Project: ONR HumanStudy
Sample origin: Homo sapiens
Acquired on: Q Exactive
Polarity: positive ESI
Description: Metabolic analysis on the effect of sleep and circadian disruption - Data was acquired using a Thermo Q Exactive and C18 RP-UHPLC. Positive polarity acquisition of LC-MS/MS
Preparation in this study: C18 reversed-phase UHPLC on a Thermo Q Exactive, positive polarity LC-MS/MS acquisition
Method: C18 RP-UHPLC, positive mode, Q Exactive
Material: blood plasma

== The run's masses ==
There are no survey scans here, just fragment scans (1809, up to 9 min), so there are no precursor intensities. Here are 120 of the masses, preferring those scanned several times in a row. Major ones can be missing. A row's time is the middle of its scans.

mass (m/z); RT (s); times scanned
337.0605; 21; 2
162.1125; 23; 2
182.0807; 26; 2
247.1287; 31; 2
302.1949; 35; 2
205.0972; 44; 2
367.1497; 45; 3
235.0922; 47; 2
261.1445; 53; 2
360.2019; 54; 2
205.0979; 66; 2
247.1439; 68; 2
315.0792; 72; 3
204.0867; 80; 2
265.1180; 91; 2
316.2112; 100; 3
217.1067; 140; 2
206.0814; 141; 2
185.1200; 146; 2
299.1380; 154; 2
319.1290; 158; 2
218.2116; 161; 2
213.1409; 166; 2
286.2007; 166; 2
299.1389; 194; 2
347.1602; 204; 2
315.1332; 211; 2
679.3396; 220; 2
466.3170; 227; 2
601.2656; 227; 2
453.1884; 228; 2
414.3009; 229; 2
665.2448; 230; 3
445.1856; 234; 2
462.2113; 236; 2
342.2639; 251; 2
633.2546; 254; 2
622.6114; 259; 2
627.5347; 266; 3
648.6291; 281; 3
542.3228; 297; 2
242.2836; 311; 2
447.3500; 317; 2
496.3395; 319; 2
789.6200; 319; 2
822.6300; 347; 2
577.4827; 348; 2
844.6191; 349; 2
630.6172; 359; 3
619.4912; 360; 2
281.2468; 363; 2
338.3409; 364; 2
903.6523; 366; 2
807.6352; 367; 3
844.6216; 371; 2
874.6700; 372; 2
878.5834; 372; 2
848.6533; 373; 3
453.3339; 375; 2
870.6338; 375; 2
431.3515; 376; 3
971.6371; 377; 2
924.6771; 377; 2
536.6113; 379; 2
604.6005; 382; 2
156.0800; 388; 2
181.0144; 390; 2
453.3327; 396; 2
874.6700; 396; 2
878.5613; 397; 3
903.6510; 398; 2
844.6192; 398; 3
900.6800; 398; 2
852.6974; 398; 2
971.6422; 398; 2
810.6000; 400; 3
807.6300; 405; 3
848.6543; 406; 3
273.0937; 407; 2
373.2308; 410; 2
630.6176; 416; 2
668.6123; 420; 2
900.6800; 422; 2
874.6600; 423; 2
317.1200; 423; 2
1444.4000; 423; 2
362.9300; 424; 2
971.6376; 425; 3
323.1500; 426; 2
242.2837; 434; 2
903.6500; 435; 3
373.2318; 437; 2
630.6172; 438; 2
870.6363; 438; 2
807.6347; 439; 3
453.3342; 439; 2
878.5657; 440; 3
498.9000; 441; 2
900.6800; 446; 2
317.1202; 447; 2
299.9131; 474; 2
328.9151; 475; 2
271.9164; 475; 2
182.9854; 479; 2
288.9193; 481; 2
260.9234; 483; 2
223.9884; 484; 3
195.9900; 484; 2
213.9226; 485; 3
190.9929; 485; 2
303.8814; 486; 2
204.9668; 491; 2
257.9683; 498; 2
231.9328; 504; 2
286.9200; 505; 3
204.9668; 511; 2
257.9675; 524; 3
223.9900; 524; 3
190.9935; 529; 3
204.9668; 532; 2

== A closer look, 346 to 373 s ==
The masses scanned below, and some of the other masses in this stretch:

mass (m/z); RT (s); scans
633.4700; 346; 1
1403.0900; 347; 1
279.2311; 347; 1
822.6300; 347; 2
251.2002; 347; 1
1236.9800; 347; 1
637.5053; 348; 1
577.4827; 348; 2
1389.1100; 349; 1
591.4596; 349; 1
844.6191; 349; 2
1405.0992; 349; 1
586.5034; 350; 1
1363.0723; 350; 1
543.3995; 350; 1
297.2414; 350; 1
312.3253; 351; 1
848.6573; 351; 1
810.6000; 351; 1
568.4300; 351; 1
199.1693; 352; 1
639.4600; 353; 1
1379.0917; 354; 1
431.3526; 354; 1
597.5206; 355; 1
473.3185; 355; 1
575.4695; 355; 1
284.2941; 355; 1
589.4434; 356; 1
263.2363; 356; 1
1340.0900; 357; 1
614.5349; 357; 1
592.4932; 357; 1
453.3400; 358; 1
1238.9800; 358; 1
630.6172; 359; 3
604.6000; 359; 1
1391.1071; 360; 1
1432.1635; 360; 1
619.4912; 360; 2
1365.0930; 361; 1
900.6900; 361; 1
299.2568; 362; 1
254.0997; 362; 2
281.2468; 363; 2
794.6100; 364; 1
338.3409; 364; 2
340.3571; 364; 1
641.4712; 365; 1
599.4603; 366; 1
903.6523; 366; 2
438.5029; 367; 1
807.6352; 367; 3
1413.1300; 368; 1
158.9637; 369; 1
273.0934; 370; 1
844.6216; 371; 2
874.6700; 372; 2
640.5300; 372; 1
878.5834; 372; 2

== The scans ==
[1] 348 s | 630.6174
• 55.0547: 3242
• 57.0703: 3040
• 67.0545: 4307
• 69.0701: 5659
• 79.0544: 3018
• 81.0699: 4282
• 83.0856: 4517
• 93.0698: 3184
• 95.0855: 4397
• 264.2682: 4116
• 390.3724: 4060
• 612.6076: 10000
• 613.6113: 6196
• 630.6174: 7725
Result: Lipid: Cer 18:1;O2/24:1 (C42H81NO3, [M+H-H2O]+).
Peak formulas, by exact mass:
- 630.6174 = C42H80NO2+ precursor
- 612.6076 = C42H78NO+
- 390.3724 = C26H48NO+
- 264.2682 = C18H34N+
- 95.0855 = C7H11+
- 93.0698 = C7H9+
- 83.0856 = C6H11+
- 81.0699 = C6H9+
- 79.0544 = C6H7+
- 69.0701 = C5H9+
- 67.0545 = C5H7+
- 57.0703 = C4H9+
- 55.0547 = C4H7+

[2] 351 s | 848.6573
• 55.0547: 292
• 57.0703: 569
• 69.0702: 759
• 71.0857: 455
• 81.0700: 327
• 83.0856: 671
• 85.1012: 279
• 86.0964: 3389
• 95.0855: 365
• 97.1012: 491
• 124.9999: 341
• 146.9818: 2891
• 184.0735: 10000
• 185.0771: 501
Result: Ion C50H91NO7P+, likely [M+H]+ of C50H90NO7P; structure open. Estimated probability 0.83.
Peak formulas, by exact mass:
- 184.0735 = C5H15NO4P+
- 97.1012 = C7H13+
- 86.0964 = C5H12N+
- 83.0856 = C6H11+
- 71.0857 = C5H11+
- 69.0702 = C5H9+
- 57.0703 = C4H9+

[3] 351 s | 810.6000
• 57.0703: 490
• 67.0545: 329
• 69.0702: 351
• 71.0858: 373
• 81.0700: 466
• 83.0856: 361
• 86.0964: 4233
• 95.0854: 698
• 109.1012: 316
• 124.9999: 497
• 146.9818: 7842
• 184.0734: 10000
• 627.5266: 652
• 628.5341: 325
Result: Ion C46H85NO8P+, likely [M+H]+ of C46H84NO8P; structure open. Estimated probability 0.89. Class: Glycerophospholipids.
Peak formulas, by exact mass:
- 184.0734 = C5H15NO4P+
- 124.9999 = C2H6O4P+
- 95.0854 = C7H11+
- 86.0964 = C5H12N+
- 81.0700 = C6H9+
- 57.0703 = C4H9+

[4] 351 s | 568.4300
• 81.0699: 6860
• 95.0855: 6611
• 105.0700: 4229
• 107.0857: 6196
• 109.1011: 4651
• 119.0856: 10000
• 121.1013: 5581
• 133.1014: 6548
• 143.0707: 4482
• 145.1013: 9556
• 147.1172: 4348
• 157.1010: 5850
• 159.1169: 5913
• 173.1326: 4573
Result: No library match. Ranked ion formulas (unconfirmed): C31H58N3O6+, score 0.11. Low-mass fragments fit 173.1326 C13H17+, 159.1169 C12H15+, 157.1010 C12H13+, 147.1172 C11H15+, 145.1013 C11H13+, 143.0707 C7H11O3+, 133.1014 C10H13+, 121.1013 C9H13+, 119.0856 C9H11+, 109.1011 C8H13+, 107.0857 C8H11+, 105.0700 C8H9+, 95.0855 C7H11+, 81.0699 C6H9+.

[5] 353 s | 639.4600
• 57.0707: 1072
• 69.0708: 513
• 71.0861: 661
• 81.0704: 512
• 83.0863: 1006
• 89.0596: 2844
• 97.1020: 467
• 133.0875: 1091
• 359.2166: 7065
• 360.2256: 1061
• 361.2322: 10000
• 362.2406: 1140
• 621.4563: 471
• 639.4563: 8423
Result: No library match. No confident formula. Low-mass fragments fit 89.0596 C4H9O2+, 83.0863 C6H11+, 81.0704 C6H9+, 71.0861 C5H11+, 69.0708 C5H9+, 57.0707 C4H9+. Commonly read as 89.0596 (polyethylene glycol unit), though other structures fit.

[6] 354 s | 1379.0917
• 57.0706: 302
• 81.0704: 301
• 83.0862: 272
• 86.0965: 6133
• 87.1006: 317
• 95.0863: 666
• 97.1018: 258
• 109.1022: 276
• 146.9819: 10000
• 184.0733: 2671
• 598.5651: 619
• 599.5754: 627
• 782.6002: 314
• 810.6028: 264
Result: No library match. No confident formula. Low-mass fragments fit 95.0863 C7H11+, 86.0965 C5H12N+.

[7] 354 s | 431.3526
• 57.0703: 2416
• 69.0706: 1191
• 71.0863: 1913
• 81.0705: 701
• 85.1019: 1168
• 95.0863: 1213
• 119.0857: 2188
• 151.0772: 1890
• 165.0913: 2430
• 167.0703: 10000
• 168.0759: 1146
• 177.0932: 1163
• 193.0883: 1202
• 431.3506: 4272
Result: Composition C28H47O3+; not identified further. Estimated probability 0.93.
Possible structures for C28H46O3 [M+H]+ (probability):
- CC(=CCC1=C(O)C(C)=C(C)C(=O)C1=O)CCCC(C)CCCC(C)CCCC(C)C (0.12)
- CC1=C(C)C2=C(CCC(C)(CCCC(C)CCCC(C)CCCC(C)C)O2)C(=O)C1=O (0.03)
- Cc1c(O)cc2c(c1C)OC(C)(CCCC(C)CCCC(C)CCCC(C)C)CC2=O (0.03)
- not listed (0.82)
Peak formulas, by exact mass:
- 431.3506 = C28H47O3+ precursor
- 167.0703 = C9H11O3+
- 165.0913 = C10H13O2+
- 119.0857 = C9H11+
- 95.0863 = C7H11+
- 85.1019 = C6H13+
- 81.0705 = C6H9+
- 71.0863 = C5H11+
- 69.0706 = C5H9+
- 57.0703 = C4H9+

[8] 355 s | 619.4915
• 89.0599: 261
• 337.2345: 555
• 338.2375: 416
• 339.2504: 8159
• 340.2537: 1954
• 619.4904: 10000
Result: Tentative composition C36H68NaO6+. Estimated probability 0.61.
Peak formulas, by exact mass:
- 619.4904 = C36H68NaO6+ precursor
- 339.2504 = C18H36NaO4+
- 337.2345 = C18H34NaO4+

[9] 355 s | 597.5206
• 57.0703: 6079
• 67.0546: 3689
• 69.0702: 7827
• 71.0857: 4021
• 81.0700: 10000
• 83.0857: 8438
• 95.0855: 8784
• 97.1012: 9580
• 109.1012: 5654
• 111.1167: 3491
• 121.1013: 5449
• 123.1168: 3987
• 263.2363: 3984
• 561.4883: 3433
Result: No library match. Ranked ion formulas (unconfirmed): C35H69N2O5+, score 0.62; C40H69O3+, score 0.36. Top candidate: [M+H]+ of C35H68N2O5. If C35H69N2O5+: assigned ions: 263.2363 C18H31O+, 123.1168 C9H15+, 121.1013 C9H13+, 111.1167 C8H15+, 109.1012 C8H13+, 97.1012 C7H13+, 95.0855 C7H11+, 83.0857 C6H11+, 81.0700 C6H9+, 71.0857 C5H11+, 69.0702 C5H9+, 67.0546 C5H7+, 57.0703 C4H9+.

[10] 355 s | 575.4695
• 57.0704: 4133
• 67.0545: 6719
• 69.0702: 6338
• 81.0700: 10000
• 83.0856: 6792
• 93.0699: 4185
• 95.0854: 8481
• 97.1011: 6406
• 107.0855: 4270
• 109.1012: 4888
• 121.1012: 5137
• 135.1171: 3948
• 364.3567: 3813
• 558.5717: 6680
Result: Tentative composition C36H63O5+. A better scan would help confirm this. Estimated probability 0.73.
Peak formulas, by exact mass:
- 135.1171 = C10H15+
- 121.1012 = C9H13+
- 109.1012 = C8H13+
- 107.0855 = C8H11+
- 97.1011 = C7H13+
- 95.0854 = C7H11+
- 93.0699 = C7H9+
- 83.0856 = C6H11+
- 81.0700 = C6H9+
- 69.0702 = C5H9+
- 67.0545 = C5H7+
- 57.0704 = C4H9+

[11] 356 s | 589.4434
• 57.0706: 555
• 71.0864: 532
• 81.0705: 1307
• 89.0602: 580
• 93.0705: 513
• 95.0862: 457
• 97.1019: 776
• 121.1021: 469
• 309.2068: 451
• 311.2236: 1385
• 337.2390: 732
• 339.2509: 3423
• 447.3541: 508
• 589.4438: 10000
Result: Tentative composition C36H61O6+. A better scan would help confirm this. Estimated probability 0.60.
Peak formulas, by exact mass:
- 589.4438 = C36H61O6+ precursor
- 339.2509 = C20H35O4+
- 337.2390 = C20H33O4+
- 311.2236 = C18H31O4+
- 309.2068 = C18H29O4+
- 121.1021 = C9H13+
- 97.1019 = C7H13+
- 95.0862 = C7H11+
- 93.0705 = C7H9+
- 81.0705 = C6H9+
- 71.0864 = C5H11+
- 57.0706 = C4H9+

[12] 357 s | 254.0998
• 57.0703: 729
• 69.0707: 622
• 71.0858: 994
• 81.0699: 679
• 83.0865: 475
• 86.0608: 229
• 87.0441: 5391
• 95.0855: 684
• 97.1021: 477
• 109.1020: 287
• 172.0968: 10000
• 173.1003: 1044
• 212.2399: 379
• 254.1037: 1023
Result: [M+Na]+ of C10H17NO5; best candidate, uncertain: 2-[acetyl(2-acetyloxyethyl)amino]ethyl acetate, CC(=O)OCCN(CCOC(C)=O)C(C)=O. Estimated probability 0.62.
Possible structures for C10H17NO5 [M+Na]+ (probability):
- 2-[acetyl(2-acetyloxyethyl)amino]ethyl acetate, CC(=O)OCCN(CCOC(C)=O)C(C)=O (0.62)
- not listed (0.38)
Peak formulas, by exact mass:
- 172.0968 = C8H14NO3+
- 97.1021 = C7H13+
- 95.0855 = C7H11+
- 87.0441 = C4H7O2+
- 83.0865 = C6H11+
- 81.0699 = C6H9+
- 71.0858 = C5H11+
- 69.0707 = C5H9+
- 57.0703 = C4H9+

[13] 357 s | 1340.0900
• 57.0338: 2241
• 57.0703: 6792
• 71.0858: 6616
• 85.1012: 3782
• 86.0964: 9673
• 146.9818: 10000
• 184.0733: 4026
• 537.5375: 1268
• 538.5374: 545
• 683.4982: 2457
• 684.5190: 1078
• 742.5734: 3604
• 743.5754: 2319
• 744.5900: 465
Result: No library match. No confident formula. Low-mass fragments fit 86.0964 C5H12N+, 85.1012 C6H13+, 71.0858 C5H11+, 57.0703 C4H9+, 57.0338 C3H5O+.

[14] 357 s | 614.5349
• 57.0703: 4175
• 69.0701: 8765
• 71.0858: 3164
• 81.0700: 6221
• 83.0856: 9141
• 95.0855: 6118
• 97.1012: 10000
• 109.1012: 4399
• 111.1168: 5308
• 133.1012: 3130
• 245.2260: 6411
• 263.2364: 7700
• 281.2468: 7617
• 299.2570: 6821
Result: Tentative composition C36H72NO6+. Estimated probability 0.62.
Peak formulas, by exact mass:
- 299.2570 = C18H35O3+
- 281.2468 = C18H33O2+
- 263.2364 = C18H31O+
- 245.2260 = C18H29+
- 133.1012 = C10H13+
- 111.1168 = C8H15+
- 109.1012 = C8H13+
- 97.1012 = C7H13+
- 95.0855 = C7H11+
- 83.0856 = C6H11+
- 81.0700 = C6H9+
- 71.0858 = C5H11+
- 69.0701 = C5H9+
- 57.0703 = C4H9+

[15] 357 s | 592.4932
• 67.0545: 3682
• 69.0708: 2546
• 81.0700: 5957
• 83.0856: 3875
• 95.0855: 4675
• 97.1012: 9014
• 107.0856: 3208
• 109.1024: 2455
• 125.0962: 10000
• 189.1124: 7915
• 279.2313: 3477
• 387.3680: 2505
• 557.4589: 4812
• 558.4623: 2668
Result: Tentative composition C36H66NO5+. Another ion of the same compound would help confirm this. Estimated probability 0.70.
Peak formulas, by exact mass:
- 558.4623 = C36H62O4+•
- 557.4589 = C36H61O4+
- 279.2313 = C18H31O2+
- 189.1124 = C9H17O4+
- 125.0962 = C8H13O+
- 107.0856 = C8H11+
- 97.1012 = C7H13+
- 95.0855 = C7H11+
- 83.0856 = C6H11+
- 81.0700 = C6H9+
- 69.0708 = C5H9+
- 67.0545 = C5H7+

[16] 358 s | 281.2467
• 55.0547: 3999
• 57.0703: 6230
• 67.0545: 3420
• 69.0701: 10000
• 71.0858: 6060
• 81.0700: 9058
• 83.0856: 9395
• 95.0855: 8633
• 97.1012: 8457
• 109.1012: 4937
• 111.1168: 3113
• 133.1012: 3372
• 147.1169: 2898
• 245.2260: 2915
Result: Composition C18H33O2+; not identified further. Estimated probability 1.00. Class: Fatty Acyls.
Peak formulas, by exact mass:
- 245.2260 = C18H29+
- 147.1169 = C11H15+
- 133.1012 = C10H13+
- 111.1168 = C8H15+
- 109.1012 = C8H13+
- 97.1012 = C7H13+
- 95.0855 = C7H11+
- 83.0856 = C6H11+
- 81.0700 = C6H9+
- 71.0858 = C5H11+
- 69.0701 = C5H9+
- 67.0545 = C5H7+
- 57.0703 = C4H9+
- 55.0547 = C4H7+

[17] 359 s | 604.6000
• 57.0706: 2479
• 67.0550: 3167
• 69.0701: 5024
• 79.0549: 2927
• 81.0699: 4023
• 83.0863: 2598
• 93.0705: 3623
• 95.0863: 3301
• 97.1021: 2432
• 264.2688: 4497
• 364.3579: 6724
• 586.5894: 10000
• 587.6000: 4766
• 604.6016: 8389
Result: Lipid: Cer 18:1;O2/22:0 (C40H79NO3, [M+H-H2O]+).
Peak formulas, by exact mass:
- 604.6016 = C40H78NO2+ precursor
- 586.5894 = C40H76NO+
- 364.3579 = C24H46NO+
- 264.2688 = C18H34N+
- 97.1021 = C7H13+
- 95.0863 = C7H11+
- 93.0705 = C7H9+
- 83.0863 = C6H11+
- 81.0699 = C6H9+
- 79.0549 = C6H7+
- 69.0701 = C5H9+
- 67.0550 = C5H7+
- 57.0706 = C4H9+

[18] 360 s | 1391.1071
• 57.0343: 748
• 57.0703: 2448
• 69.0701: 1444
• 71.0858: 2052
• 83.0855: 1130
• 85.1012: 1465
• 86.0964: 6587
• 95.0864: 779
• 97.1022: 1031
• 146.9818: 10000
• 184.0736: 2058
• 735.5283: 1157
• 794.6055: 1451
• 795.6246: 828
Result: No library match. No confident formula. Low-mass fragments fit 95.0864 C7H11+, 86.0964 C5H12N+, 85.1012 C6H13+, 83.0855 C6H11+, 71.0858 C5H11+, 69.0701 C5H9+, 57.0703 C4H9+, 57.0343 C3H5O+.

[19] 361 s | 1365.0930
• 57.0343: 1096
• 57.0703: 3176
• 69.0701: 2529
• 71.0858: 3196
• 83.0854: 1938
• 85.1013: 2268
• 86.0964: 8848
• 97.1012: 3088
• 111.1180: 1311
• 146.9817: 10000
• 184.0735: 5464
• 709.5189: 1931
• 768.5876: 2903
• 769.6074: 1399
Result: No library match. No confident formula. Low-mass fragments fit 97.1012 C7H13+, 86.0964 C5H12N+, 85.1013 C6H13+, 83.0854 C6H11+, 71.0858 C5H11+, 69.0701 C5H9+, 57.0703 C4H9+, 57.0343 C3H5O+.

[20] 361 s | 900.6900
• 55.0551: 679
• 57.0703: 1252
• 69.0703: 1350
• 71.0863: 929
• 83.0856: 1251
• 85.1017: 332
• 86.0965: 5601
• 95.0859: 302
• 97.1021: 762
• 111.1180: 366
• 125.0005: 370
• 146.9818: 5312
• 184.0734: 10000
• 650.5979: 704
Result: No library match. No confident formula. Low-mass fragments fit 97.1021 C7H13+, 86.0965 C5H12N+, 83.0856 C6H11+, 71.0863 C5H11+, 69.0703 C5H9+, 57.0703 C4H9+, 55.0551 C4H7+.

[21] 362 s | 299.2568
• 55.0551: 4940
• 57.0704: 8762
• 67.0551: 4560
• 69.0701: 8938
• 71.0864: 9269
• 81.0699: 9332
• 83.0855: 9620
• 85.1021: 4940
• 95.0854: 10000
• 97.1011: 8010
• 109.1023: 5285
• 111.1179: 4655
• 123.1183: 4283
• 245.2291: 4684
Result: Ion C18H35O3+, likely [M+H]+ of C18H34O3; structure open. Estimated probability 0.83. Class: Fatty Acyls.
Possible structures for C18H34O3 [M+H]+ (probability):
- 9-Oxooctadecanoic acid, CCCCCCCCCC(=O)CCCCCCCC(=O)O (0.46)
- 10-Oxooctadecanoic acid, CCCCCCCCC(=O)CCCCCCCCC(=O)O (0.05)
- FA 18:1+1O, CCCCCCCCC1OC1CCCCCCCC(=O)O (0.04)
- not listed (0.45)
Peak formulas, by exact mass:
- 97.1011 = C7H13+
- 95.0854 = C7H11+
- 85.1021 = C6H13+
- 83.0855 = C6H11+
- 81.0699 = C6H9+
- 71.0864 = C5H11+
- 69.0701 = C5H9+
- 67.0551 = C5H7+
- 57.0704 = C4H9+
- 55.0551 = C4H7+

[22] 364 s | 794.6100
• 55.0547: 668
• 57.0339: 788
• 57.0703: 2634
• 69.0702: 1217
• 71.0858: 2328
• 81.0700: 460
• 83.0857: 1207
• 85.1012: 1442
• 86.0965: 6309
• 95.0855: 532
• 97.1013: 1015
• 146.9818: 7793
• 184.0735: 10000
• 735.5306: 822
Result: Ion C46H85NO7P+, likely [M+H]+ of C46H84NO7P; structure open. Estimated probability 0.83. Class: Glycerophospholipids. A better scan would help confirm this.
Peak formulas, by exact mass:
- 735.5306 = C43H76O7P+
- 184.0735 = C5H15NO4P+
- 97.1013 = C7H13+
- 95.0855 = C7H11+
- 86.0965 = C5H12N+
- 85.1012 = C6H13+
- 83.0857 = C6H11+
- 81.0700 = C6H9+
- 71.0858 = C5H11+
- 69.0702 = C5H9+
- 57.0703 = C4H9+
- 57.0339 = C3H5O+
- 55.0547 = C4H7+

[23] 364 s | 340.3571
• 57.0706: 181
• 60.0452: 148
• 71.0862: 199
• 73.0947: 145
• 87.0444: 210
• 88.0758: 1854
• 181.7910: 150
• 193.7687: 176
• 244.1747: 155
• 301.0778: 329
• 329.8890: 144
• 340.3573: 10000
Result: Tentative composition C22H46NO+. Estimated probability 0.78.
Possible structures for C22H47NO2 [M+H-H2O]+ (probability):
- Stearyldiethanolamine, CCCCCCCCCCCCCCCCCCN(CCO)CCO (0.16)
- not listed (0.84)
Peak formulas, by exact mass:
- 340.3573 = C22H46NO+ precursor
- 88.0758 = C4H10NO+
- 71.0862 = C5H11+
- 60.0452 = C2H6NO+
- 57.0706 = C4H9+

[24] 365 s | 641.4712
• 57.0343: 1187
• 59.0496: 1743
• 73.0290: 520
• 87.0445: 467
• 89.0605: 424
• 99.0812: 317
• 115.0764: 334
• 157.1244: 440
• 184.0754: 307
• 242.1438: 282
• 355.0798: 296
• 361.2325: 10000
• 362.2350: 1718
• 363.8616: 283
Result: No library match. No confident formula. Low-mass fragments fit 73.0290 C3H5O2+, 59.0496 C3H7O+, 57.0343 C3H5O+.

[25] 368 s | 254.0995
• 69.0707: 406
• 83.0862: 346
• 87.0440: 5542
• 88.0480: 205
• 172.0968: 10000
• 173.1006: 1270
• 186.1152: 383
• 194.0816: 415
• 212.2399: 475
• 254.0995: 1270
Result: [M+Na]+ of C10H17NO5; best candidate, uncertain: 2-[acetyl(2-acetyloxyethyl)amino]ethyl acetate, CC(=O)OCCN(CCOC(C)=O)C(C)=O. Estimated probability 0.64. Class: Carboxylic acids and derivatives.
Possible structures for C10H17NO5 [M+Na]+ (probability):
- 2-[acetyl(2-acetyloxyethyl)amino]ethyl acetate, CC(=O)OCCN(CCOC(C)=O)C(C)=O (0.64)
- not listed (0.36)
Peak formulas, by exact mass:
- 254.0995 = C10H17NNaO5+ precursor
- 194.0816 = C10H12NO3+
- 172.0968 = C8H14NO3+
- 87.0440 = C4H7O2+
- 69.0707 = C5H9+

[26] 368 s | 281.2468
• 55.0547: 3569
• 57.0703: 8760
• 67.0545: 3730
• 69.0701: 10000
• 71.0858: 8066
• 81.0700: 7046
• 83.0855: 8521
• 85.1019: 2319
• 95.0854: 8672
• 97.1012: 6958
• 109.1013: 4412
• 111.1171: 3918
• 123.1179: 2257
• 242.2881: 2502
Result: Appears at about the same time as scan 21, and the two masses fit one molecule, C18H34O3, as [M+H]+ there and [M+H-H2O]+ here. So this ion is probably C18H33O2+.
Peak formulas, by exact mass:
- 111.1171 = C8H15+
- 109.1013 = C8H13+
- 97.1012 = C7H13+
- 95.0854 = C7H11+
- 85.1019 = C6H13+
- 83.0855 = C6H11+
- 81.0700 = C6H9+
- 71.0858 = C5H11+
- 69.0701 = C5H9+
- 67.0545 = C5H7+
- 57.0703 = C4H9+
- 55.0547 = C4H7+

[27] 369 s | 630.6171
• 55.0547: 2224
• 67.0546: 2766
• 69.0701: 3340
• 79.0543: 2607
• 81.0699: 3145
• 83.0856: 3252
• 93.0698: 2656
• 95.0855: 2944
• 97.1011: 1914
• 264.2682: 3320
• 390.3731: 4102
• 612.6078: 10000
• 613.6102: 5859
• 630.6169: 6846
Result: Cer 18:1;O2/24:1, C42H81NO3, [M+H-H2O]+; ceramide by its class-specific fragments.
Peak formulas, by exact mass:
- 630.6169 = C42H80NO2+ precursor
- 612.6078 = C42H78NO+
- 390.3731 = C26H48NO+
- 264.2682 = C18H34N+
- 97.1011 = C7H13+
- 95.0855 = C7H11+
- 93.0698 = C7H9+
- 83.0856 = C6H11+
- 81.0699 = C6H9+
- 79.0543 = C6H7+
- 69.0701 = C5H9+
- 67.0546 = C5H7+
- 55.0547 = C4H7+

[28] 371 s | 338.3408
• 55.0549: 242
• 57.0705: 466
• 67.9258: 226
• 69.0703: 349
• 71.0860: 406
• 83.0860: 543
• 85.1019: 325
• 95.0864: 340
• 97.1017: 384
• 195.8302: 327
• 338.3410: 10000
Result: Composition C22H44NO+; not identified further. Estimated probability 1.00.
Peak formulas, by exact mass:
- 338.3410 = C22H44NO+ precursor
- 97.1017 = C7H13+
- 95.0864 = C7H11+
- 85.1019 = C6H13+
- 83.0860 = C6H11+
- 71.0860 = C5H11+
- 69.0703 = C5H9+
- 57.0705 = C4H9+
- 55.0549 = C4H7+

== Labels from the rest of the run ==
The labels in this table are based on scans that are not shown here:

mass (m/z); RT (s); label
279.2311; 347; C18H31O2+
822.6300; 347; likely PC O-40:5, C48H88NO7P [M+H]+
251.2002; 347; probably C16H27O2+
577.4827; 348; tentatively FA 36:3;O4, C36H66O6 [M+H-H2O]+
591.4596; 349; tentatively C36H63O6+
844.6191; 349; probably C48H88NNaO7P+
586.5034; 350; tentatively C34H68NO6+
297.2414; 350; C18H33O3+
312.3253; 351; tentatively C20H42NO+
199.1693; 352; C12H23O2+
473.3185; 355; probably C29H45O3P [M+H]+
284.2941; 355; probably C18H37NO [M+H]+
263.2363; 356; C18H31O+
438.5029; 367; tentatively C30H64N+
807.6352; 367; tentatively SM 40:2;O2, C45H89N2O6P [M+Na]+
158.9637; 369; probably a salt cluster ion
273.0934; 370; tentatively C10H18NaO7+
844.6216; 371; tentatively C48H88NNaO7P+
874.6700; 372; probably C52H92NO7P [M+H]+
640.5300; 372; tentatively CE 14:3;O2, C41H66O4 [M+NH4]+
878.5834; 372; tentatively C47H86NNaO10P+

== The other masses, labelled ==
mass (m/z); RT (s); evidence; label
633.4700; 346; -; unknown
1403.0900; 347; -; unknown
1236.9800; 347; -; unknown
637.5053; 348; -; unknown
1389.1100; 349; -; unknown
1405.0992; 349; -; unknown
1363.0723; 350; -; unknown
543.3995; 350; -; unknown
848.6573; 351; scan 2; probably C50H90NO7P [M+H]+
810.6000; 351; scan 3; probably C46H84NO8P [M+H]+
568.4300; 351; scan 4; unknown
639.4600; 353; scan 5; unknown
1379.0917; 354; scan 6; unknown
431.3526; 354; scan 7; C28H47O3+
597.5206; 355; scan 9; unknown
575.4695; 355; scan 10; tentatively C36H63O5+
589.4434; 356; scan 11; tentatively C36H61O6+
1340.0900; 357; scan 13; unknown
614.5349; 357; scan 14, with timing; probably [2M+NH4]+ of the molecule that gives 299.2568 (C18H34O3)
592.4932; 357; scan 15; tentatively C36H66NO5+
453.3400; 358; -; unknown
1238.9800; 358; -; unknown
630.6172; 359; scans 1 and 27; Cer 18:1;O2/24:1, C42H81NO3 [M+H-H2O]+
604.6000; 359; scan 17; Cer 18:1;O2/22:0, C40H79NO3 [M+H-H2O]+
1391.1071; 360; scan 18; unknown
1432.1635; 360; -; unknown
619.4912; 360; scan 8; tentatively C36H68NaO6+
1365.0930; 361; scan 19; unknown
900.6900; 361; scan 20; unknown
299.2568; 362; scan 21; probably C18H34O3 [M+H]+
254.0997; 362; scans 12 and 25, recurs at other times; tentatively 2-[acetyl(2-acetyloxyethyl)amino]ethyl acetate, C10H17NO5 [M+Na]+, usually a lab contaminant (perhaps background, or a peak's tail)
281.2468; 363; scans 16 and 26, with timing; probably [M+H-H2O]+ of the molecule that gives 299.2568 (C18H34O3)
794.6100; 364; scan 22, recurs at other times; probably C46H84NO7P [M+H]+ (perhaps background, or a peak's tail)
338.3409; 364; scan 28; C22H44NO+
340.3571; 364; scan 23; tentatively C22H46NO+
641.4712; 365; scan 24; unknown
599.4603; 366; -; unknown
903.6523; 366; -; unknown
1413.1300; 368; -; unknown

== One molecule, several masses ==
- At 362 s, 3 masses probably come from one molecule, C18H34O3: 299.2568 [M+H]+, 281.2468 [M+H-H2O]+ and 614.5349 [2M+NH4]+.